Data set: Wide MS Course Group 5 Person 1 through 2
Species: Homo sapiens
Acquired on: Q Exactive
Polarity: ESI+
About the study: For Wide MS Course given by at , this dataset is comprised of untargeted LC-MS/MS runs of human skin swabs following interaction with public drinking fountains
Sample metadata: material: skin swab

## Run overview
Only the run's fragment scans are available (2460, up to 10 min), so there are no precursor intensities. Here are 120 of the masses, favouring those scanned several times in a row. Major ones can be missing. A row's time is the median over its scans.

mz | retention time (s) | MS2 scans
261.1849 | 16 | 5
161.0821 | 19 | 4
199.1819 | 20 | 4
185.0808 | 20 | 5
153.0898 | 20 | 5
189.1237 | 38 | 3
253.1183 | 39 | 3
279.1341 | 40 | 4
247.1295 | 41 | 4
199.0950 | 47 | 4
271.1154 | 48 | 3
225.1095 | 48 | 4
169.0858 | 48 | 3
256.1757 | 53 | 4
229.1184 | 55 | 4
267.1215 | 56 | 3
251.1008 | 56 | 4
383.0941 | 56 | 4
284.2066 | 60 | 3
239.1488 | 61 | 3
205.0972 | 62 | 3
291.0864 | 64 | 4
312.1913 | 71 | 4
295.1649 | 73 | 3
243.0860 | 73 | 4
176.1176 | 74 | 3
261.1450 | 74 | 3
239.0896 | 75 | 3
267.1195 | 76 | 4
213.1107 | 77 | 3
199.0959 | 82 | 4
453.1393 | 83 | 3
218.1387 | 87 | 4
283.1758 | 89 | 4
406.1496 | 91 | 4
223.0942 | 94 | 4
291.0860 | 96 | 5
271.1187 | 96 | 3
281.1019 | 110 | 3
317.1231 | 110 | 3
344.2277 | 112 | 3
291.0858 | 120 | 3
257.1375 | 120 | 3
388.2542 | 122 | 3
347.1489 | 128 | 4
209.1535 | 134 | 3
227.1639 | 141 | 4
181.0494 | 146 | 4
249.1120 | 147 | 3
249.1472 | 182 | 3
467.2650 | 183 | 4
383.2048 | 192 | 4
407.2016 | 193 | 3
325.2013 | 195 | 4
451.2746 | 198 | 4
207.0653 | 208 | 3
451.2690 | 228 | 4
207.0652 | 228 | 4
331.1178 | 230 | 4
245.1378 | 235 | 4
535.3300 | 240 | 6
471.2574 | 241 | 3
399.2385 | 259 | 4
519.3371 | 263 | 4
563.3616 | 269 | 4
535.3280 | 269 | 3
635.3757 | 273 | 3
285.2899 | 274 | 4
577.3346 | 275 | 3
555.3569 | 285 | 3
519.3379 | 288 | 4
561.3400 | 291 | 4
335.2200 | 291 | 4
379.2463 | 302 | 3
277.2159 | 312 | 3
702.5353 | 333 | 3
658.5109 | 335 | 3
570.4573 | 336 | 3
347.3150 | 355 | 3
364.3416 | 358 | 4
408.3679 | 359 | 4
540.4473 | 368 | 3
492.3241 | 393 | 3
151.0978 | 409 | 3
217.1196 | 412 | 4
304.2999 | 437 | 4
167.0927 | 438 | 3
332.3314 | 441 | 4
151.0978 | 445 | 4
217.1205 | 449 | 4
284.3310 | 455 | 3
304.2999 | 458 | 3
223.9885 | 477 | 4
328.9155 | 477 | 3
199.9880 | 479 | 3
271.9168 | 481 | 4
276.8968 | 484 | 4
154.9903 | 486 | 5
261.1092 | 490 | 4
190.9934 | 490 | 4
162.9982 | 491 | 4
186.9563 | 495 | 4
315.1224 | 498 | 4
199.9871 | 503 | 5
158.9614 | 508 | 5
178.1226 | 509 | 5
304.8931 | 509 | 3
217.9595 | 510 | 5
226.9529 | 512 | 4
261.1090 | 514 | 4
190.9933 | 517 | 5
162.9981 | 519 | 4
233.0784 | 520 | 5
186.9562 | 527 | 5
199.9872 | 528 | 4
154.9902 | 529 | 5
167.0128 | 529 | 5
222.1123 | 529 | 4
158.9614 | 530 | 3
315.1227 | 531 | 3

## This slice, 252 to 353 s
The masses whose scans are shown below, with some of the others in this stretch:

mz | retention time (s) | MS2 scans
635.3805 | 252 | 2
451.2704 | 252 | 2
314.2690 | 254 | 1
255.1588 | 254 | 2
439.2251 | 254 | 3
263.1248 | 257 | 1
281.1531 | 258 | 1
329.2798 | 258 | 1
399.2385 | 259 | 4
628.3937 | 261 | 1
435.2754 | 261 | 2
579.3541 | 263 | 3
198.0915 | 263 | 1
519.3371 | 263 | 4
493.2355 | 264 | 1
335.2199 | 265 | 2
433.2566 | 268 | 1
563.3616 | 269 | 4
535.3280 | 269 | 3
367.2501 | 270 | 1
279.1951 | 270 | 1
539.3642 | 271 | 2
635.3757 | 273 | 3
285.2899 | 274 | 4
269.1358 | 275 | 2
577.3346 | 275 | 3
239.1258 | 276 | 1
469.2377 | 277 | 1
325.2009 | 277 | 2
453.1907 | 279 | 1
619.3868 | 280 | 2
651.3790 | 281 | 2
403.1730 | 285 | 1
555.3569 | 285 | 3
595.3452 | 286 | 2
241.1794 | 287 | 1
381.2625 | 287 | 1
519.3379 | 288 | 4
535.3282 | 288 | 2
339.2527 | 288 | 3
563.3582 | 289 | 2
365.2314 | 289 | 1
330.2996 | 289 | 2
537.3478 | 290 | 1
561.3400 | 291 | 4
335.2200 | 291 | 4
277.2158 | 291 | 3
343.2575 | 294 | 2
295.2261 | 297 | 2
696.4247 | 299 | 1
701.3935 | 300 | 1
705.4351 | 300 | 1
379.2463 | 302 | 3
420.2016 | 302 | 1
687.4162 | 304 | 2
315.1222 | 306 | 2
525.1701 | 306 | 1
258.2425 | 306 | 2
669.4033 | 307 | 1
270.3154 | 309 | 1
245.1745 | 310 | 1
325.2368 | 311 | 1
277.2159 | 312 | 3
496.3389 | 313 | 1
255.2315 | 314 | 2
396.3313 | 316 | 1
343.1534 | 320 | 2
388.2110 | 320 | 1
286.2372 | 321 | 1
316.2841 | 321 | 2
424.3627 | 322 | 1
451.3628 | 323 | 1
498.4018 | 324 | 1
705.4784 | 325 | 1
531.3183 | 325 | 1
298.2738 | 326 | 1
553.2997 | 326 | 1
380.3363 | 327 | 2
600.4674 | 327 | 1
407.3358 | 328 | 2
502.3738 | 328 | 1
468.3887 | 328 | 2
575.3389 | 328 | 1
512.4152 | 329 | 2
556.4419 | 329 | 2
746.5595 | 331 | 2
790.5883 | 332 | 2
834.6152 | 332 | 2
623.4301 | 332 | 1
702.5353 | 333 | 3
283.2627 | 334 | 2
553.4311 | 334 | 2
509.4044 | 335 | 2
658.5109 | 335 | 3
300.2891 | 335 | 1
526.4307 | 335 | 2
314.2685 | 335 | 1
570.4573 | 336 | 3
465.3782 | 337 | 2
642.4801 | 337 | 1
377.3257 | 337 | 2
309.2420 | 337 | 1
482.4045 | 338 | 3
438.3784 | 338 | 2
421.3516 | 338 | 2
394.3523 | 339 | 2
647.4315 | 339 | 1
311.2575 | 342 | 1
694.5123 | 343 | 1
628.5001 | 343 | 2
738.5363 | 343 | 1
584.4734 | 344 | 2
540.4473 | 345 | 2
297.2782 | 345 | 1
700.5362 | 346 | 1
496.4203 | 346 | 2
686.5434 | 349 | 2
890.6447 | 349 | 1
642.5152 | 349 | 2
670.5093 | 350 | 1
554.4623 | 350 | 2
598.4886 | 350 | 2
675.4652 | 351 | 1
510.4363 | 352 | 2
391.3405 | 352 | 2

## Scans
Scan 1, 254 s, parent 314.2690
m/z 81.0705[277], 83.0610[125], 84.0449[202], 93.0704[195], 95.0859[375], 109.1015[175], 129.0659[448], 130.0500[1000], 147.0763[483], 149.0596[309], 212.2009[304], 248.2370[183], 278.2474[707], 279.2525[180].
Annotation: C18H36NO3+; most likely C18H35NO3 as [M+H]+. No structure assigned.
Annotated peaks:
- 278.2474 C18H32NO+ loss of 2 H2O
- 248.2370 C17H30N+
- 212.2009 C13H26NO+
- 130.0500 C5H8NO3+
- 109.1015 C8H13+
- 95.0859 C7H11+
- 93.0704 C7H9+
- 84.0449 C4H6NO+
- 81.0705 C6H9+

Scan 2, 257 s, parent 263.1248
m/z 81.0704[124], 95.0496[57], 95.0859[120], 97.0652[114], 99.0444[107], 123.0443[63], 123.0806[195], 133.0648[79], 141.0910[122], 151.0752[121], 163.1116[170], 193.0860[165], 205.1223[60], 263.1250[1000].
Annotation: Ion formula probably C10H19N2O6+. This spectrum alone may not be enough to confirm it.
Annotated peaks:
- 263.1250 precursor
- 151.0752 C9H11O2+
- 141.0910 C8H13O2+
- 133.0648 C9H9O+
- 123.0443 C7H7O2+
- 99.0444 C5H7O2+
- 97.0652 C6H9O+
- 95.0859 C7H11+
- 95.0496 C6H7O+
- 81.0704 C6H9+

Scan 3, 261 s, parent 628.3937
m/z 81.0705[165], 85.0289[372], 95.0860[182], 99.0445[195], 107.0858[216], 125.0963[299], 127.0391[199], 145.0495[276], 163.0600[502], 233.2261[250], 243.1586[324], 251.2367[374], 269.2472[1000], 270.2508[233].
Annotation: Fragments with one fitting formula: 107.0858 C8H11+, 99.0445 C5H7O2+, 95.0860 C7H11+, 85.0289 C4H5O2+, 81.0705 C6H9+. No formula scored well. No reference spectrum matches.

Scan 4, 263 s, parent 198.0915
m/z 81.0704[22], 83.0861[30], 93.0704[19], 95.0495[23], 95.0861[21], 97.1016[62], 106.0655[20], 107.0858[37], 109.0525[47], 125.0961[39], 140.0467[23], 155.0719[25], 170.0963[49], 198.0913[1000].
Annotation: Ion formula probably C13H12NO+. This spectrum alone may not be enough to confirm it.

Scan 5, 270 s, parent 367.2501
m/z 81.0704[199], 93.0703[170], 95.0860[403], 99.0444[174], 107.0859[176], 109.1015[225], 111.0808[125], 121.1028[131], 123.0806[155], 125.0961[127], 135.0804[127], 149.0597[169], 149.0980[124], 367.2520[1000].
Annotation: Fragments with one fitting formula: 111.0808 C7H11O+, 109.1015 C8H13+, 107.0859 C8H11+, 99.0444 C5H7O2+, 95.0860 C7H11+, 93.0703 C7H9+, 81.0704 C6H9+. Formula candidates: C18H39O5S+ 0.11. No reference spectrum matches.

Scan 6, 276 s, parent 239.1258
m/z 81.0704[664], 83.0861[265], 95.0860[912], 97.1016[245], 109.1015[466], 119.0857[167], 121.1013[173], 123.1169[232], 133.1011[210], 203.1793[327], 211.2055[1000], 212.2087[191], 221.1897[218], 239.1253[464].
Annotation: Ion formula C11H20NaO4+; adduct and structure open. Class: Fatty Acyls. This ion alone may not settle the call.
Annotated peaks:
- 239.1253 precursor
- 133.1011 C10H13+
- 123.1169 C9H15+
- 121.1013 C9H13+
- 119.0857 C9H11+
- 109.1015 C8H13+
- 97.1016 C7H13+
- 95.0860 C7H11+
- 83.0861 C6H11+
- 81.0704 C6H9+

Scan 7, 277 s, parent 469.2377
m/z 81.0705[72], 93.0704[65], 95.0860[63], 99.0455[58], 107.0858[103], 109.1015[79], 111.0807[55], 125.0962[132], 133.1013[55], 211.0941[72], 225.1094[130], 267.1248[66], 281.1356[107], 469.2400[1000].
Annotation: C22H38NaO9+; most likely C22H38O9 as [M+Na]+. No structure assigned.
Annotated peaks:
- 469.2400 precursor
- 281.1356 C13H22NaO5+
- 225.1094 C10H18NaO4+
- 211.0941 C9H16NaO4+
- 133.1013 C10H13+
- 125.0962 C8H13O+
- 111.0807 C7H11O+
- 109.1015 C8H13+
- 107.0858 C8H11+
- 95.0860 C7H11+
- 93.0704 C7H9+
- 81.0705 C6H9+

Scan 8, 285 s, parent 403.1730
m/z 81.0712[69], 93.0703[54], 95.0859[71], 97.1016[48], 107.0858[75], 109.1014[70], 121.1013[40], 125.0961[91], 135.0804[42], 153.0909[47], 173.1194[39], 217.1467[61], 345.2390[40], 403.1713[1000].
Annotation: C20H28NaO7+; most likely C20H28O7 as [M+Na]+. No structure assigned.
Annotated peaks:
- 403.1713 precursor
- 153.0909 C9H13O2+
- 135.0804 C9H11O+
- 125.0961 C8H13O+
- 121.1013 C9H13+
- 109.1014 C8H13+
- 107.0858 C8H11+
- 97.1016 C7H13+
- 95.0859 C7H11+
- 93.0703 C7H9+

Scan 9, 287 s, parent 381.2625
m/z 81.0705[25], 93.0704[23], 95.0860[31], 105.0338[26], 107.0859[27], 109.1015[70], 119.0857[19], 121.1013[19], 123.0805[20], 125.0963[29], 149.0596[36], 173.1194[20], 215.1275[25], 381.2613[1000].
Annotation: C20H38NaO5+; most likely C20H38O5 as [M+Na]+. No structure assigned. This ion alone may not settle the call.
Annotated peaks:
- 381.2613 precursor
- 215.1275 C11H19O4+
- 149.0596 C9H9O2+
- 125.0963 C8H13O+
- 121.1013 C9H13+
- 119.0857 C9H11+
- 109.1015 C8H13+
- 107.0859 C8H11+
- 105.0338 C7H5O+
- 95.0860 C7H11+
- 93.0704 C7H9+
- 81.0705 C6H9+

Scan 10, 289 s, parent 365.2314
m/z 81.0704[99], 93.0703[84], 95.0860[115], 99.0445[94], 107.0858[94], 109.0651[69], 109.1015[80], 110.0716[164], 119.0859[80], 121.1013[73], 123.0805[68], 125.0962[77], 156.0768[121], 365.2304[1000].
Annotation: Fragments with one fitting formula: 121.1013 C9H13+, 119.0859 C9H11+, 109.1015 C8H13+, 109.0651 C7H9O+, 107.0858 C8H11+, 99.0445 C5H7O2+, 95.0860 C7H11+, 93.0703 C7H9+, 81.0704 C6H9+. No formula scored well. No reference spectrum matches.

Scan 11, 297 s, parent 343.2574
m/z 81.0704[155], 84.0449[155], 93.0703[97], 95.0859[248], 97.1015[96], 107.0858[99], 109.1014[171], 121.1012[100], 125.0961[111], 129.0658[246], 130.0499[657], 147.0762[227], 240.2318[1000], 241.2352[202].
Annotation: C18H35N2O4+; most likely C18H34N2O4 as [M+H]+. No structure assigned.
Annotated peaks:
- 240.2318 C15H30NO+
- 147.0762 C5H11N2O3+
- 130.0499 C5H8NO3+
- 129.0658 C5H9N2O2+
- 125.0961 C8H13O+
- 121.1012 C9H13+
- 109.1014 C8H13+
- 107.0858 C8H11+
- 97.1015 C7H13+
- 95.0859 C7H11+
- 93.0703 C7H9+
- 84.0449 C4H6NO+
- 81.0704 C6H9+

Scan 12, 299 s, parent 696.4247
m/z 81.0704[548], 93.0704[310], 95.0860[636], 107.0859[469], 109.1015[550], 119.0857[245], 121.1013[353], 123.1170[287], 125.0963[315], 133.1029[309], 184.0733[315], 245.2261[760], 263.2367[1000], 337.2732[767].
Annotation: Fragments with one fitting formula: 123.1170 C9H15+, 121.1013 C9H13+, 119.0857 C9H11+, 109.1015 C8H13+, 107.0859 C8H11+, 95.0860 C7H11+, 93.0704 C7H9+, 81.0704 C6H9+. Formula candidates: C44H58NO6+ 0.18. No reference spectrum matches.

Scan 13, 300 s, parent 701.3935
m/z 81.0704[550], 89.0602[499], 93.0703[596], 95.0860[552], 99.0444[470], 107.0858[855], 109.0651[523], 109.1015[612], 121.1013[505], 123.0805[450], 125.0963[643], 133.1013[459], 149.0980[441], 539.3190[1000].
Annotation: Fragments with one fitting formula: 133.1013 C10H13+, 121.1013 C9H13+, 109.1015 C8H13+, 109.0651 C7H9O+, 107.0858 C8H11+, 99.0444 C5H7O2+, 95.0860 C7H11+, 93.0703 C7H9+, 89.0602 C4H9O2+, 81.0704 C6H9+. Often a marker: 89.0602 (polyethylene glycol unit); isomers are possible. No formula scored well. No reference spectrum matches.

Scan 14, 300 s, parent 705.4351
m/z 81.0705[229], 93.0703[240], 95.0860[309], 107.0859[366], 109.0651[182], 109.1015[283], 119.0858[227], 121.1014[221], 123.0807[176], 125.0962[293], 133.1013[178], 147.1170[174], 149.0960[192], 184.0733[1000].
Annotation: Fragments with one fitting formula: 147.1170 C11H15+, 133.1013 C10H13+, 121.1014 C9H13+, 119.0858 C9H11+, 109.1015 C8H13+, 109.0651 C7H9O+, 107.0859 C8H11+, 95.0860 C7H11+, 93.0703 C7H9+, 81.0705 C6H9+. No formula scored well. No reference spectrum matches.

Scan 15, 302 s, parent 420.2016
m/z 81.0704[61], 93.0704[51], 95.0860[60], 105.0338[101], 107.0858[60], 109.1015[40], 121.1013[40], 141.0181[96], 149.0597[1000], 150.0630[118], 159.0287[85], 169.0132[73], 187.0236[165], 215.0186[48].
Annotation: Formula candidates: C22H30NO7+ 0.68. If right, neutral C22H26O7, [M+NH4]+. Assuming C22H30NO7+: peaks explained: 215.0186 C8H7O7+, 187.0236 C7H7O6+, 169.0132 C7H5O5+, 159.0287 C6H7O5+, 149.0597 C9H9O2+, 141.0181 C6H5O4+, 121.1013 C9H13+, 107.0858 C8H11+, 105.0338 C7H5O+, 95.0860 C7H11+, 93.0704 C7H9+, 81.0704 C6H9+. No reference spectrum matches.

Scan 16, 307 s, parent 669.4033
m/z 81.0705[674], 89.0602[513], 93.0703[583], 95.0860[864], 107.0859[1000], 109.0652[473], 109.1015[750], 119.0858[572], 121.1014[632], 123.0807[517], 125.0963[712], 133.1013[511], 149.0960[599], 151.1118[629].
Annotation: Fragments with one fitting formula: 133.1013 C10H13+, 121.1014 C9H13+, 119.0858 C9H11+, 109.1015 C8H13+, 109.0652 C7H9O+, 107.0859 C8H11+, 95.0860 C7H11+, 93.0703 C7H9+, 89.0602 C4H9O2+, 81.0705 C6H9+. Often a marker: 89.0602 (polyethylene glycol unit); isomers are possible. Formula candidates: C32H61O14+ 0.42. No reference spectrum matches.

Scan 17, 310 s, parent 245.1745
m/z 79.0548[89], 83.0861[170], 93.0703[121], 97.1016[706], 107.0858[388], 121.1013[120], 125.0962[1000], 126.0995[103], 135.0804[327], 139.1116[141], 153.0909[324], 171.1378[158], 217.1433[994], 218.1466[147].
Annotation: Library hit: Diethyl azelate; C13H24O4; [M+H]+; C(CCCCCC(=O)OCC)CC(=O)OCC. Compound class: Lipids and lipid-like molecules / Fatty Acyls.
Annotated peaks:
- 217.1433 C11H21O4+ loss of C2H4
- 171.1378 C10H19O2+ (piece *CCCCCCCC(=O)OCC)
- 125.0962 C8H13O+
- 107.0858 C8H11+
- 97.1016 C7H13+
- 93.0703 C7H9+
- 83.0861 C6H11+

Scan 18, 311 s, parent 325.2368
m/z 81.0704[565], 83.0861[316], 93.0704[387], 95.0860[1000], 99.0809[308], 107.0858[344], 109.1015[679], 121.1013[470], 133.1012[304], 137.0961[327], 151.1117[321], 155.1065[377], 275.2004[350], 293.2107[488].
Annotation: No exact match. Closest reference: 1-methyl-4-(6-methylhept-5-en-2-yl)-2,3-dioxabicyclo[2.2.2]oct-5-ene, CC(C)=CCCC(C)C12C=CC(C)(CC1)OO2 ([M+H]+ 237.1849), shifted by +88.0524 (+C4H8O2). That gives C19H32O4 ([M+H]+). The formula is firmer than the structure.
Annotated peaks:
- 155.1065 C9H15O2+
- 151.1117 C10H15O+
- 133.1012 C10H13+
- 121.1013 C9H13+
- 109.1015 C8H13+
- 107.0858 C8H11+
- 95.0860 C7H11+
- 93.0704 C7H9+
- 83.0861 C6H11+
- 81.0704 C6H9+

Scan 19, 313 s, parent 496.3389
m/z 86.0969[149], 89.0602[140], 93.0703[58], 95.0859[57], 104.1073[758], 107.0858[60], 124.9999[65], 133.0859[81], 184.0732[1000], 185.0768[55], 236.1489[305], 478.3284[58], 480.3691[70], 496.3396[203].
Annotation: [M+H]+ of LPC 16:0, C24H50NO7P (rule-based lipid annotation). The spectrum gives chain length, not branching or attachment site.
Annotated peaks:
- 496.3396 precursor
- 478.3284 C24H49NO6P+ loss of H2O
- 184.0732 C5H15NO4P+
- 124.9999 C2H6O4P+
- 107.0858 C8H11+
- 104.1073 C5H14NO+
- 95.0859 C7H11+
- 93.0703 C7H9+
- 86.0969 C5H12N+

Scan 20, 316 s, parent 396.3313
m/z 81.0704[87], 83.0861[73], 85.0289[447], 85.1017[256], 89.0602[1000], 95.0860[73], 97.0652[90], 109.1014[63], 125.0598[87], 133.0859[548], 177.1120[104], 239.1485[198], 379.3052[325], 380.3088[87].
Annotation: C20H46NO6+; most likely C20H42O6 as [M+NH4]+. No structure assigned. Class: Organooxygen compounds.
Annotated peaks:
- 379.3052 C20H43O6+ loss of NH3
- 239.1485 C10H23O6+
- 177.1120 C8H17O4+
- 133.0859 C6H13O3+
- 125.0598 C7H9O2+
- 109.1014 C8H13+
- 97.0652 C6H9O+
- 95.0860 C7H11+
- 89.0602 C4H9O2+
- 85.1017 C6H13+
- 85.0289 C4H5O2+
- 83.0861 C6H11+
- 81.0704 C6H9+
Chance of each structure for C20H42O6 [M+NH4]+:
- 2-[2-[2-[2-(2-decoxyethoxy)ethoxy]ethoxy]ethoxy]ethanol, CCCCCCCCCCOCCOCCOCCOCCOCCO (52%)
- CCCCC(C)CCCCOCCOCCOCCOCCOCCO (6%)
- CCCCCCC(C)CCOCCOCCOCCOCCOCCO (5%)
- CC(C)CCCCCCCOCCOCCOCCOCCOCCO (4%)
- CCCCCC(C)CCCOCCOCCOCCOCCOCCO (4%)
- none of these (29%)

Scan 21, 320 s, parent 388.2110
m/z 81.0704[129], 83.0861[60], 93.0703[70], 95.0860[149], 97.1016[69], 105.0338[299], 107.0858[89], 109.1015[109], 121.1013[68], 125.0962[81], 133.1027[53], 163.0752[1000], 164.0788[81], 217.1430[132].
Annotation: Ion formula C22H30NO5+; adduct and structure open.
Annotated peaks:
- 217.1430 C11H21O4+
- 163.0752 C10H11O2+
- 125.0962 C8H13O+
- 121.1013 C9H13+
- 109.1015 C8H13+
- 107.0858 C8H11+
- 105.0338 C7H5O+
- 97.1016 C7H13+
- 95.0860 C7H11+
- 93.0703 C7H9+
- 83.0861 C6H11+
- 81.0704 C6H9+

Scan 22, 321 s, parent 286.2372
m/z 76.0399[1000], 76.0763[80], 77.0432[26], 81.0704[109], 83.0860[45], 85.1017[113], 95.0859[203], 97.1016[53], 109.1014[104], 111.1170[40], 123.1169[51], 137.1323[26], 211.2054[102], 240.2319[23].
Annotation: C16H31NO3, [M+H]+: Gly-C14:0 or an isomer (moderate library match). C(CCCC)CCCCCCCCC(=O)NCC(=O)O Chain isomers are possible. Belongs to Organic acids and derivatives / Carboxylic acids and derivatives.
Annotated peaks:
- 211.2054 C14H27O+ loss of C2H5NO2
- 137.1323 C10H17+
- 123.1169 C9H15+
- 109.1014 C8H13+
- 97.1016 C7H13+
- 95.0859 C7H11+
- 85.1017 C6H13+
- 81.0704 C6H9+
- 76.0399 C2H6NO2+

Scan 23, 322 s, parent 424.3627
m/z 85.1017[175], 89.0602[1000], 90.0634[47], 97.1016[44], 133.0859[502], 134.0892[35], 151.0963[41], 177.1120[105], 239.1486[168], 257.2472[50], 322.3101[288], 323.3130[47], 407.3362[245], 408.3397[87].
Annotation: Ion formula C22H50NO6+; adduct and structure open. Class: Organooxygen compounds.
Annotated peaks:
- 407.3362 C22H47O6+ loss of NH3
- 322.3101 C21H40NO+
- 239.1486 C10H23O6+
- 151.0963 C6H15O4+
- 97.1016 C7H13+
- 85.1017 C6H13+

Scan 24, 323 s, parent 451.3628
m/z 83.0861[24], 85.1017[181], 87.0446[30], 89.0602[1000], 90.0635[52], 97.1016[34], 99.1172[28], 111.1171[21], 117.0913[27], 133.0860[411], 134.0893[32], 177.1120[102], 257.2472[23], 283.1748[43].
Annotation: Ion formula C24H51O7+; adduct and structure open. Class: Organooxygen compounds.
Annotated peaks:
- 283.1748 C12H27O7+
- 85.1017 C6H13+

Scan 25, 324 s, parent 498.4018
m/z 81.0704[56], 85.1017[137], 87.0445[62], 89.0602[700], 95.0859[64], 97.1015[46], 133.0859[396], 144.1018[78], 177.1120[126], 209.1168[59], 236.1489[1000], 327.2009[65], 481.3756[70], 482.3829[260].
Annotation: Ion formula C25H56NO8+; adduct and structure open. Class: Organooxygen compounds.
Annotated peaks:
- 481.3756 C25H53O8+ loss of NH3
- 327.2009 C14H31O8+
- 236.1489 C10H22NO5+
- 209.1168 C12H17O3+
- 177.1120 C8H17O4+
- 133.0859 C6H13O3+
- 97.1015 C7H13+
- 95.0859 C7H11+
- 89.0602 C4H9O2+
- 87.0445 C4H7O2+
- 85.1017 C6H13+
- 81.0704 C6H9+

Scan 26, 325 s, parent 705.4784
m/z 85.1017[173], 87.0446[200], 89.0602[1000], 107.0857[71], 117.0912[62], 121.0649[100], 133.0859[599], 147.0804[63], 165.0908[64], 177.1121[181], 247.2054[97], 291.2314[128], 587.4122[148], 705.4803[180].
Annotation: Tentatively CCCCCCCCCc1ccc(OCCOCCOCCOCCOCCOCCOCCOCCOCCOCCOCCO)cc1 or a related isomer (C37H68O12, [M+H]+). Class: Phenol ethers.
Annotated peaks:
- 705.4803 precursor
- 587.4122 C32H59O9+
- 291.2314 C19H31O2+
- 247.2054 C17H27O+
- 177.1121 C8H17O4+
- 165.0908 C10H13O2+
- 147.0804 C10H11O+
- 133.0859 C6H13O3+
- 121.0649 C8H9O+
- 117.0912 C6H13O2+
- 107.0857 C8H11+
- 89.0602 C4H9O2+
- 87.0446 C4H7O2+
- 85.1017 C6H13+
Chance of each structure for C37H68O12 [M+H]+:
- CCCCCCCCCc1ccc(OCCOCCOCCOCCOCCOCCOCCOCCOCCOCCOCCO)cc1 (38%)
- CCCCCCC(C)(C)c1ccc(OCCOCCOCCOCCOCCOCCOCCOCCOCCOCCOCCO)cc1 (4%)
- CCC(C)CCC(CC)c1ccc(OCCOCCOCCOCCOCCOCCOCCOCCOCCOCCOCCO)cc1 (3%)
- none of these (55%)

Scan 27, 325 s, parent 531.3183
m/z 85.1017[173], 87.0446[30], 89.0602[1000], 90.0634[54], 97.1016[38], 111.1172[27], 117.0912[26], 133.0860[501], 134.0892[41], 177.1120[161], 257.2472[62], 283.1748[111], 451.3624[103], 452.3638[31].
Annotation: Tentatively CCCCCCCCCCCCOCCOCCOCCOCCOCCOCCOS(=O)(=O)O or a related isomer (C24H50O10S, [M+H]+).
Annotated peaks:
- 451.3624 C24H51O7+ loss of SO3
- 283.1748 C12H27O7+
- 257.2472 C16H33O2+
- 177.1120 C8H17O4+
- 133.0860 C6H13O3+
- 89.0602 C4H9O2+
- 85.1017 C6H13+

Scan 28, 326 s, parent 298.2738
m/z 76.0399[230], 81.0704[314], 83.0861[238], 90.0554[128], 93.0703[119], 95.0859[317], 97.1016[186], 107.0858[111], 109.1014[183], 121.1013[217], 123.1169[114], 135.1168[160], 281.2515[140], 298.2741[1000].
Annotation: Ion formula C18H36NO2+; adduct and structure open. Class: Organonitrogen compounds.
Annotated peaks:
- 298.2741 precursor
- 135.1168 C10H15+
- 123.1169 C9H15+
- 121.1013 C9H13+
- 109.1014 C8H13+
- 107.0858 C8H11+
- 97.1016 C7H13+
- 95.0859 C7H11+
- 93.0703 C7H9+
- 90.0554 C3H8NO2+
- 83.0861 C6H11+
- 81.0704 C6H9+
- 76.0399 C2H6NO2+

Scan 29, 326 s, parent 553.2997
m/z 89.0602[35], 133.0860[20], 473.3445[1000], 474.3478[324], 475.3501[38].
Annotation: Comes out with scan 27, and the two masses fit one molecule, C24H50O10S, as [M+H]+ there and [M+Na]+ here. Tentatively CCCCCCCCCCCCOCCOCCOCCOCCOCCOCCOS(=O)(=O)O or a related isomer (C24H50O10S, [M+Na]+). Class: Organic sulfuric acids and derivatives.
Annotated peaks:
- 473.3445 C24H50NaO7+ loss of SO3

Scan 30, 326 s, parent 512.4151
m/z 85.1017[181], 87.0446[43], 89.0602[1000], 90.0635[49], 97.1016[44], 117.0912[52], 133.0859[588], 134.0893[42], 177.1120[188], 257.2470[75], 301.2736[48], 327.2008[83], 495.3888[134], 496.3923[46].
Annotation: Ion formula C26H58NO8+; adduct and structure open. Class: Organooxygen compounds.
Annotated peaks:
- 495.3888 C26H55O8+ loss of NH3
- 327.2008 C14H31O8+
- 257.2470 C16H33O2+
- 177.1120 C8H17O4+
- 133.0859 C6H13O3+
- 117.0912 C6H13O2+
- 97.1016 C7H13+
- 89.0602 C4H9O2+
- 87.0446 C4H7O2+
- 85.1017 C6H13+

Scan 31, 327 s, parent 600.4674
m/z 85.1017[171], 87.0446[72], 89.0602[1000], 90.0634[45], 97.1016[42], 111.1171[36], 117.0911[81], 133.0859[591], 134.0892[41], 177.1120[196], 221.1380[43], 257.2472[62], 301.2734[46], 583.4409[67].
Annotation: Ion formula C30H66NO10+; adduct and structure open. Class: Organooxygen compounds.
Annotated peaks:
- 583.4409 C30H63O10+ loss of NH3
- 301.2734 C18H37O3+
- 257.2472 C16H33O2+
- 221.1380 C10H21O5+
- 177.1120 C8H17O4+
- 133.0859 C6H13O3+
- 117.0911 C6H13O2+
- 97.1016 C7H13+
- 89.0602 C4H9O2+
- 87.0446 C4H7O2+
- 85.1017 C6H13+

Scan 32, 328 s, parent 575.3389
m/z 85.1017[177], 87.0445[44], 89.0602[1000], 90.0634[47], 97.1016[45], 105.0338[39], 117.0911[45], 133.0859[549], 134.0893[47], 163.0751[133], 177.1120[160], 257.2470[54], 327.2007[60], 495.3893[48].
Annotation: Fragments with one fitting formula: 89.0602 C4H9O2+, 85.1017 C6H13+. Often a marker: 89.0602 (polyethylene glycol unit); isomers are possible. Formula candidates: C29H51O11+ 0.17. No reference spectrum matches.

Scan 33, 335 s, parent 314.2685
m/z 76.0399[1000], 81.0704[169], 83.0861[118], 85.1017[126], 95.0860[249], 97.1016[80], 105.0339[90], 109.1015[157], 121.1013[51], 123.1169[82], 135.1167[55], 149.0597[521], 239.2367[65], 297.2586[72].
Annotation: Tentatively N-palmitoylglycine, CCCCCCCCCCCCCCCC(=O)NCC(=O)O or a related isomer (C18H35NO3, [M+H]+).
Annotated peaks:
- 239.2367 C16H31O+ loss of C2H5NO2
- 135.1167 C10H15+
- 123.1169 C9H15+
- 121.1013 C9H13+
- 109.1015 C8H13+
- 105.0339 C7H5O+
- 97.1016 C7H13+
- 95.0860 C7H11+
- 85.1017 C6H13+
- 83.0861 C6H11+
- 81.0704 C6H9+
- 76.0399 C2H6NO2+
Chance of each structure for C18H35NO3 [M+H]+:
- N-palmitoylglycine, CCCCCCCCCCCCCCCC(=O)NCC(=O)O (26%)
- none of these (74%)

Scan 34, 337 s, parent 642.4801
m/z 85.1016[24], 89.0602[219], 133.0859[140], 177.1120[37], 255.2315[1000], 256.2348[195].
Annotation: Tentatively CCCCCCCCCCCCCC(=O)OCCOCCOCCOCCOCCOCCOCCOCCOCCO or a related isomer (C32H64O11, [M+NH4]+). Class: Fatty Acyls.
Annotated peaks:
- 255.2315 C16H31O2+
- 133.0859 C6H13O3+
- 89.0602 C4H9O2+

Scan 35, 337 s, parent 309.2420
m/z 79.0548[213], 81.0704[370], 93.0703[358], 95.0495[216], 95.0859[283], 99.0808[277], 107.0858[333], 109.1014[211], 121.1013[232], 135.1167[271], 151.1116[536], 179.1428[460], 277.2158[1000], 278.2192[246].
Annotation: Probably FA 18:3;O methyl ester, C19H32O3, as [M+H]+.
Annotated peaks:
- 277.2158 C18H29O2+ loss of CH4O
- 179.1428 C12H19O+
- 151.1116 C10H15O+
- 135.1167 C10H15+
- 121.1013 C9H13+
- 109.1014 C8H13+
- 107.0858 C8H11+
- 99.0808 C6H11O+
- 95.0859 C7H11+
- 95.0495 C6H7O+
- 93.0703 C7H9+
- 81.0704 C6H9+
- 79.0548 C6H7+

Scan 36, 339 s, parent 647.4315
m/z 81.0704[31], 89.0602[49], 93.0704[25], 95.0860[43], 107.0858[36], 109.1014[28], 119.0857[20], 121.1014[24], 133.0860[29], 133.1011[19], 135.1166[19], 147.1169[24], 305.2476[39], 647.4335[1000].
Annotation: Comes out with scan 34, and together they fit one molecule, C32H64O11, as [M+NH4]+ there and [M+Na]+ here. That would make the ion C32H64NaO11+.
Annotated peaks:
- 647.4335 precursor
- 305.2476 C20H33O2+
- 147.1169 C11H15+
- 135.1166 C10H15+
- 133.1011 C10H13+
- 133.0860 C6H13O3+
- 121.1014 C9H13+
- 119.0857 C9H11+
- 109.1014 C8H13+
- 107.0858 C8H11+
- 95.0860 C7H11+
- 93.0704 C7H9+
- 89.0602 C4H9O2+
- 81.0704 C6H9+

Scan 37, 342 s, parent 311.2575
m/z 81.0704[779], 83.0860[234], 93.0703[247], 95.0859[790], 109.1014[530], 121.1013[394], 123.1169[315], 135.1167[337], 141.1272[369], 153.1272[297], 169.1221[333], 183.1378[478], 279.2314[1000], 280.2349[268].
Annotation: Probably FA 18:2;O methyl ester, C19H34O3, as [M+H]+.
Annotated peaks:
- 279.2314 C18H31O2+ loss of CH4O
- 183.1378 C11H19O2+
- 169.1221 C10H17O2+
- 153.1272 C10H17O+
- 141.1272 C9H17O+
- 135.1167 C10H15+
- 123.1169 C9H15+
- 121.1013 C9H13+
- 109.1014 C8H13+
- 95.0859 C7H11+
- 93.0703 C7H9+
- 83.0860 C6H11+
- 81.0704 C6H9+

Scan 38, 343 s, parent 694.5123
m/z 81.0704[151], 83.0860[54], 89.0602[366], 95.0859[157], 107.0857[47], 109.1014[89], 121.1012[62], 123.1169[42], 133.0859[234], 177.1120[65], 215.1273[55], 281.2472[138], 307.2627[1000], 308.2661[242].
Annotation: C36H72NO11+; most likely C36H68O11 as [M+NH4]+. No structure assigned. Class: Fatty Acyls. A better scan would help confirm this.
Annotated peaks:
- 307.2627 C20H35O2+
- 281.2472 C18H33O2+
- 215.1273 C11H19O4+
- 177.1120 C8H17O4+
- 133.0859 C6H13O3+
- 123.1169 C9H15+
- 121.1012 C9H13+
- 109.1014 C8H13+
- 107.0857 C8H11+
- 95.0859 C7H11+
- 89.0602 C4H9O2+
- 83.0860 C6H11+
- 81.0704 C6H9+
Chance of each structure for C36H68O11 [M+NH4]+:
- CCCCCC=CCC=CCCCCCCCC(=O)OCCOCCOCCOCCOCCOCCOCCOCCOCCO (in silico) (18%)
- none of these (82%)

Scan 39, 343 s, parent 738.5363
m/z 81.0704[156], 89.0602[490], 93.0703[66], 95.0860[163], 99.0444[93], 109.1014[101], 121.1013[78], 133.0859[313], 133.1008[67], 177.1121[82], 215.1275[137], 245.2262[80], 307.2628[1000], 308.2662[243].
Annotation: Tentatively CCCCCC=CCC=CCCCCCCCC(=O)OCCOCCOCCOCCOCCOCCOCCOCCOCCOCCO or a related isomer (C38H72O12, [M+NH4]+).
Annotated peaks:
- 307.2628 C20H35O2+
- 245.2262 C18H29+
- 215.1275 C11H19O4+
- 177.1121 C8H17O4+
- 133.1008 C10H13+
- 133.0859 C6H13O3+
- 121.1013 C9H13+
- 109.1014 C8H13+
- 99.0444 C5H7O2+
- 95.0860 C7H11+
- 93.0703 C7H9+
- 89.0602 C4H9O2+
- 81.0704 C6H9+

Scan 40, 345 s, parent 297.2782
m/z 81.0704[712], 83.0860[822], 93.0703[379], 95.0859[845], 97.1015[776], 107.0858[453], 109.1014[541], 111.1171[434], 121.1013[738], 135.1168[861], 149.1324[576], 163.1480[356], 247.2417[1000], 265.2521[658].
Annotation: C19H37O2+; most likely C19H36O2 as [M+H]+. No structure assigned. Class: Fatty Acyls.
Annotated peaks:
- 265.2521 C18H33O+ loss of CH4O
- 247.2417 C18H31+
- 163.1480 C12H19+
- 149.1324 C11H17+
- 135.1168 C10H15+
- 121.1013 C9H13+
- 111.1171 C8H15+
- 109.1014 C8H13+
- 107.0858 C8H11+
- 97.1015 C7H13+
- 95.0859 C7H11+
- 93.0703 C7H9+
- 83.0860 C6H11+
- 81.0704 C6H9+

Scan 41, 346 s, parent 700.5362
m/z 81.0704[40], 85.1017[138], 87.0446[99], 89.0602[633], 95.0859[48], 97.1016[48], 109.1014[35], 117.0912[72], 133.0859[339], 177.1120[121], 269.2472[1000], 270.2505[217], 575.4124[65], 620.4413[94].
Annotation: Formula candidates: C39H74NO9+ 0.54. If right, neutral C39H73NO9, [M+H]+. Assuming C39H74NO9+: assigned product ions: 575.4124 C31H59O9+, 269.2472 C17H33O2+, 117.0912 C6H13O2+, 97.1016 C7H13+, 95.0859 C7H11+, 87.0446 C4H7O2+, 85.1017 C6H13+. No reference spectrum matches.

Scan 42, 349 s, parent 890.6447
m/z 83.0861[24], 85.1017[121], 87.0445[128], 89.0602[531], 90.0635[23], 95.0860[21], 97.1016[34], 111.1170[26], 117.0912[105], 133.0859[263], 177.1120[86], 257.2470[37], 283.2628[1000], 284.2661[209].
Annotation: [M+NH4]+ of C44H88O16; probably CCCCCCCCCCCCCCCC(=O)OCCOCCOCCOCCOCCOCCOCCOCCOCCOCCOCCOCCOCCOCCO or a near isomer.
Annotated peaks:
- 283.2628 C18H35O2+
- 177.1120 C8H17O4+
- 133.0859 C6H13O3+
- 117.0912 C6H13O2+
- 89.0602 C4H9O2+
- 87.0445 C4H7O2+
- 85.1017 C6H13+

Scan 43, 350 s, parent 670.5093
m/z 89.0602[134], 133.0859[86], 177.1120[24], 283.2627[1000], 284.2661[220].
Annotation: [M+NH4]+ of C34H68O11; probably CCCCCCCCCCCCCCCC(=O)OCCOCCOCCOCCOCCOCCOCCOCCOCCO or a near isomer. Class: Fatty Acyls.
Annotated peaks:
- 283.2627 C18H35O2+
- 133.0859 C6H13O3+
- 89.0602 C4H9O2+

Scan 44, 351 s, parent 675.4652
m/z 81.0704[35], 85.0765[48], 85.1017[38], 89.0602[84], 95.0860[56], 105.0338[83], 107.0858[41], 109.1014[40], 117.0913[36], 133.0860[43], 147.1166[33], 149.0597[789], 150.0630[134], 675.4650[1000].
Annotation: Comes out with scan 43, and together they fit one molecule, C34H68O11, as [M+NH4]+ there and [M+Na]+ here. Tentatively CCCCCCCCCCCCCCCC(=O)OCCOCCOCCOCCOCCOCCOCCOCCOCCO or a related isomer (C34H68O11, [M+Na]+). This ion alone may not settle the call.
Annotated peaks:
- 675.4650 precursor
- 149.0597 C9H9O2+
- 147.1166 C11H15+
- 133.0860 C6H13O3+
- 117.0913 C6H13O2+
- 109.1014 C8H13+
- 107.0858 C8H11+
- 105.0338 C7H5O+
- 95.0860 C7H11+
- 89.0602 C4H9O2+
- 85.1017 C6H13+
- 81.0704 C6H9+

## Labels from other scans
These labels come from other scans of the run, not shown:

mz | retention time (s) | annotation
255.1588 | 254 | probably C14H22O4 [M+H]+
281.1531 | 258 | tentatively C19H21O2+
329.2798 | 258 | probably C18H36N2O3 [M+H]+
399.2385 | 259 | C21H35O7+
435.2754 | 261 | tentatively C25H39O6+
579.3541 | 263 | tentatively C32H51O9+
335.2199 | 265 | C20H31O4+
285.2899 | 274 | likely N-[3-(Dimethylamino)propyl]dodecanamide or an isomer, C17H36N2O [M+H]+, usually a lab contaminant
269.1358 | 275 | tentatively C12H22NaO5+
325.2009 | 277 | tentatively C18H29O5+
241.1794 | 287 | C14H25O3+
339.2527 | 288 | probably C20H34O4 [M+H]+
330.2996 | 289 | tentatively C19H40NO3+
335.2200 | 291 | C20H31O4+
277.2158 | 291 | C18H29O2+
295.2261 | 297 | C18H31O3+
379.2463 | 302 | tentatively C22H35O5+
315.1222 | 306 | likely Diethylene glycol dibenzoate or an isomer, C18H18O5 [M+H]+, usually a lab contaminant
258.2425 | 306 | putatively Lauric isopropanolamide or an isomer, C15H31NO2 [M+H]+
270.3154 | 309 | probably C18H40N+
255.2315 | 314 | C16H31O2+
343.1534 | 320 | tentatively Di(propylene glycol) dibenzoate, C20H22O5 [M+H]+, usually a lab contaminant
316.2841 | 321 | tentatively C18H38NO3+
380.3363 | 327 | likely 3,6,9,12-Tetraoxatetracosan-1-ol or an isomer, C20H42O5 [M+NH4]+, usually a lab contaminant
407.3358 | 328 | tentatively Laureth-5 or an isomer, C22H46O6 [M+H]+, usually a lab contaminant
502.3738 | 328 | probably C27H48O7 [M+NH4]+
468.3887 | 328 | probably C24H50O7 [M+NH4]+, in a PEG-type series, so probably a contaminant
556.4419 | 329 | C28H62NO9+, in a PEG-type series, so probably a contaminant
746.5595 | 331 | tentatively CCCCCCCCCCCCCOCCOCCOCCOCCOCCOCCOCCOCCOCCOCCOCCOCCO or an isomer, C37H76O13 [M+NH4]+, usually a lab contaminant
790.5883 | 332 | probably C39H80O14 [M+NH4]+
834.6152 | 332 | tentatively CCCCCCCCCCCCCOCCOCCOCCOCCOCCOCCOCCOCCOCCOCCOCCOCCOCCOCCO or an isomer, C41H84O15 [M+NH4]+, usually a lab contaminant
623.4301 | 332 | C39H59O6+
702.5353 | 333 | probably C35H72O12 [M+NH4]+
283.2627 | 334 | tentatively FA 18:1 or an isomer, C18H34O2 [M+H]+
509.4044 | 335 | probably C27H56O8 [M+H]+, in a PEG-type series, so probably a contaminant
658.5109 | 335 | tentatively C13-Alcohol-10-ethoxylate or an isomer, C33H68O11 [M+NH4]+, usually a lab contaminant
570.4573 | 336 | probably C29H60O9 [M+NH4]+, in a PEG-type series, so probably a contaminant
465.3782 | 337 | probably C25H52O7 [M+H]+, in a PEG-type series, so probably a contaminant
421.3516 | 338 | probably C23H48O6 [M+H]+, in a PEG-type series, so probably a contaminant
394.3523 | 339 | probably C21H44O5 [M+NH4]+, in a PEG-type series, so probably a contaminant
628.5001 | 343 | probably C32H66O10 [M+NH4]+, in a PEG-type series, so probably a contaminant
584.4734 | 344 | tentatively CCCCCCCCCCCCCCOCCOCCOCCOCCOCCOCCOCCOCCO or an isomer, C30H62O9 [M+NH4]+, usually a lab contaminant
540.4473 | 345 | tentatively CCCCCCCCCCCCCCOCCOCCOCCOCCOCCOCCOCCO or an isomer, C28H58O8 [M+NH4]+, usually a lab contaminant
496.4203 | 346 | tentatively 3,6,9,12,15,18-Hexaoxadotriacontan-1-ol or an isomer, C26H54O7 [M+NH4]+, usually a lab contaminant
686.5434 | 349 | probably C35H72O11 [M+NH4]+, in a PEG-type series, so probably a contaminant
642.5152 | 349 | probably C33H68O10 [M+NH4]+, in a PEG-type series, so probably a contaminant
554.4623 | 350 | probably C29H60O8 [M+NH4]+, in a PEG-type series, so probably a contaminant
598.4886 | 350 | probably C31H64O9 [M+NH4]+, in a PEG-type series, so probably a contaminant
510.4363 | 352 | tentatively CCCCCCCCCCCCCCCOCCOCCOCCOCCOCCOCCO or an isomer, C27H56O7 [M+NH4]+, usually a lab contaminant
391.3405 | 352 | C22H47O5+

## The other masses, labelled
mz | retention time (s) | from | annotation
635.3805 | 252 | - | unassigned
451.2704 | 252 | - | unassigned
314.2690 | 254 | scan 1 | probably C18H35NO3 [M+H]+
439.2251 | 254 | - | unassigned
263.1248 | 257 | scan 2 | tentatively C10H19N2O6+
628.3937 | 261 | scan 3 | unassigned
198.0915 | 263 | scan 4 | tentatively C13H12NO+
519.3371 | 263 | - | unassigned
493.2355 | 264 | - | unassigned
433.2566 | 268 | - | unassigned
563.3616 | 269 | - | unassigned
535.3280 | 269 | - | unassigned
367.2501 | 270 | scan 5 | unassigned
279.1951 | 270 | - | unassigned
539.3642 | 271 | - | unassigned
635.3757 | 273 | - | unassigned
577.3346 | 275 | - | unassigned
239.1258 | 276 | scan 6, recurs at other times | probably C11H20NaO4+ (perhaps background, or a peak's tail)
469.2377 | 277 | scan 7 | probably C22H38O9 [M+Na]+
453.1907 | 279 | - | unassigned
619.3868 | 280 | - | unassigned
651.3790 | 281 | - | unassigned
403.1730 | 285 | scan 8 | probably C20H28O7 [M+Na]+
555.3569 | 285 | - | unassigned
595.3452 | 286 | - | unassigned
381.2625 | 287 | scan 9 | probably C20H38O5 [M+Na]+
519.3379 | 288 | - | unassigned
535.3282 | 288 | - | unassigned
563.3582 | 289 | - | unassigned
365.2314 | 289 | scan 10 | unassigned
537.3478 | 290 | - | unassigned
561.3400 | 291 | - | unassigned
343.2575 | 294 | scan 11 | probably C18H34N2O4 [M+H]+
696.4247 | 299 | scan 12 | unassigned
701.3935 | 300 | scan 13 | unassigned
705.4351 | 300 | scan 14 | unassigned
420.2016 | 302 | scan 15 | unassigned
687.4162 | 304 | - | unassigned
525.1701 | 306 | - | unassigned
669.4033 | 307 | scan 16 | unassigned
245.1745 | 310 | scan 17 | putatively Diethyl azelate, C13H24O4 [M+H]+, usually a lab contaminant
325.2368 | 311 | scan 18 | probably C19H32O4 [M+H]+
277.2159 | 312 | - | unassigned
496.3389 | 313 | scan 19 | LPC 16:0, C24H50NO7P [M+H]+
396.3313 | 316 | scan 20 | probably C20H42O6 [M+NH4]+
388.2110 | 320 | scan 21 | C22H30NO5+
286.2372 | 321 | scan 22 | tentatively Gly-C14:0 or an isomer, C16H31NO3 [M+H]+
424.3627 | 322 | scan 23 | C22H50NO6+, in a PEG-type series, so probably a contaminant
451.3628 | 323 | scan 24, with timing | probably [M+H]+ of the molecule that gives 468.3887 (C24H50O7), in a PEG-type series, so probably a contaminant
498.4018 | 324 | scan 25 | C25H56NO8+
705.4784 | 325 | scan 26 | tentatively CCCCCCCCCc1ccc(OCCOCCOCCOCCOCCOCCOCCOCCOCCOCCOCCO)cc1 or an isomer, C37H68O12 [M+H]+, usually a lab contaminant
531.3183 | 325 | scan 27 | tentatively CCCCCCCCCCCCOCCOCCOCCOCCOCCOCCOS(=O)(=O)O or an isomer, C24H50O10S [M+H]+, usually a lab contaminant
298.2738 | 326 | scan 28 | C18H36NO2+
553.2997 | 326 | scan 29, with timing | probably [M+Na]+ of the molecule that gives 531.3183 (tentatively CCCCCCCCCCCCOCCOCCOCCOCCOCCOCCOS(=O)(=O)O or an isomer), usually a lab contaminant
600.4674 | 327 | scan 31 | C30H66NO10+, in a PEG-type series, so probably a contaminant
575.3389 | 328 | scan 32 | unassigned
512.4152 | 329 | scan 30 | C26H58NO8+, in a PEG-type series, so probably a contaminant
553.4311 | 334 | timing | probably [M+H]+ of the molecule that gives 570.4573 (C29H60O9), in a PEG-type series, so probably a contaminant
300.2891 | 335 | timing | probably [M+NH4]+ of the molecule that gives 283.2627 (tentatively FA 18:1 or an isomer)
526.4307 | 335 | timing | probably [M+NH4]+ of the molecule that gives 509.4044 (C27H56O8), in a PEG-type series, so probably a contaminant
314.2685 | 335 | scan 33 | tentatively N-palmitoylglycine or an isomer, C18H35NO3 [M+H]+
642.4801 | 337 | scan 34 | tentatively CCCCCCCCCCCCCC(=O)OCCOCCOCCOCCOCCOCCOCCOCCOCCO or an isomer, C32H64O11 [M+NH4]+, usually a lab contaminant
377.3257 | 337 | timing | probably [M+H]+ of the molecule that gives 394.3523 (C21H44O5), in a PEG-type series, so probably a contaminant
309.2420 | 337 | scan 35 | likely FA 18:3;O methyl ester, C19H32O3 [M+H]+
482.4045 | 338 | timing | probably [M+NH4]+ of the molecule that gives 465.3782 (C25H52O7), in a PEG-type series, so probably a contaminant
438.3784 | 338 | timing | probably [M+NH4]+ of the molecule that gives 421.3516 (C23H48O6), in a PEG-type series, so probably a contaminant
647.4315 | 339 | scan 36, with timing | probably [M+Na]+ of the molecule that gives 642.4801 (C32H64O11), usually a lab contaminant
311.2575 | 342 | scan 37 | likely FA 18:2;O methyl ester, C19H34O3 [M+H]+
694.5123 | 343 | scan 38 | probably C36H68O11 [M+NH4]+
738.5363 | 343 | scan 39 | tentatively CCCCCC=CCC=CCCCCCCCC(=O)OCCOCCOCCOCCOCCOCCOCCOCCOCCOCCO or an isomer, C38H72O12 [M+NH4]+, usually a lab contaminant
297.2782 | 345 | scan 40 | probably C19H36O2 [M+H]+
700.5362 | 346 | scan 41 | unassigned
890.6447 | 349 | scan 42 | likely CCCCCCCCCCCCCCCC(=O)OCCOCCOCCOCCOCCOCCOCCOCCOCCOCCOCCOCCOCCOCCO or an isomer, C44H88O16 [M+NH4]+, usually a lab contaminant
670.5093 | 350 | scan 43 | likely CCCCCCCCCCCCCCCC(=O)OCCOCCOCCOCCOCCOCCOCCOCCOCCO or an isomer, C34H68O11 [M+NH4]+, usually a lab contaminant
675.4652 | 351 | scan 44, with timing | probably [M+Na]+ of the molecule that gives 670.5093 (C34H68O11), usually a lab contaminant

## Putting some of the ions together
- At 325 s, 2 masses probably come from one molecule, tentatively CCCCCCCCCCCCOCCOCCOCCOCCOCCOCCOS(=O)(=O)O or an isomer (C24H50O10S), usually a lab contaminant: 531.3183 [M+H]+ and 553.2997 [M+Na]+.
- At 328 s, 2 masses probably come from one molecule, C24H50O7, in a PEG-type series, so probably a contaminant: 468.3887 [M+NH4]+ and 451.3628 [M+H]+.
- At 334 s, 2 masses probably come from one molecule, tentatively FA 18:1 or an isomer (C18H34O2): 283.2627 [M+H]+ and 300.2891 [M+NH4]+.
- At 335 s, 2 masses probably come from one molecule, C27H56O8, in a PEG-type series, so probably a contaminant: 509.4044 [M+H]+ and 526.4307 [M+NH4]+.
- At 336 s, 2 masses probably come from one molecule, C29H60O9, in a PEG-type series, so probably a contaminant: 570.4573 [M+NH4]+ and 553.4311 [M+H]+.
- At 337 s, 2 masses probably come from one molecule, C25H52O7, in a PEG-type series, so probably a contaminant: 465.3782 [M+H]+ and 482.4045 [M+NH4]+.
- At 337 s, 2 masses probably come from one molecule, tentatively CCCCCCCCCCCCCC(=O)OCCOCCOCCOCCOCCOCCOCCOCCOCCO or an isomer (C32H64O11), usually a lab contaminant: 642.4801 [M+NH4]+ and 647.4315 [M+Na]+.
- At 338 s, 2 masses probably come from one molecule, C23H48O6, in a PEG-type series, so probably a contaminant: 421.3516 [M+H]+ and 438.3784 [M+NH4]+.
- At 339 s, 2 masses probably come from one molecule, C21H44O5, in a PEG-type series, so probably a contaminant: 394.3523 [M+NH4]+ and 377.3257 [M+H]+.
- At 350 s, 2 masses probably come from one molecule, likely CCCCCCCCCCCCCCCC(=O)OCCOCCOCCOCCOCCOCCOCCOCCOCCO or an isomer (C34H68O11), usually a lab contaminant: 670.5093 [M+NH4]+ and 675.4652 [M+Na]+.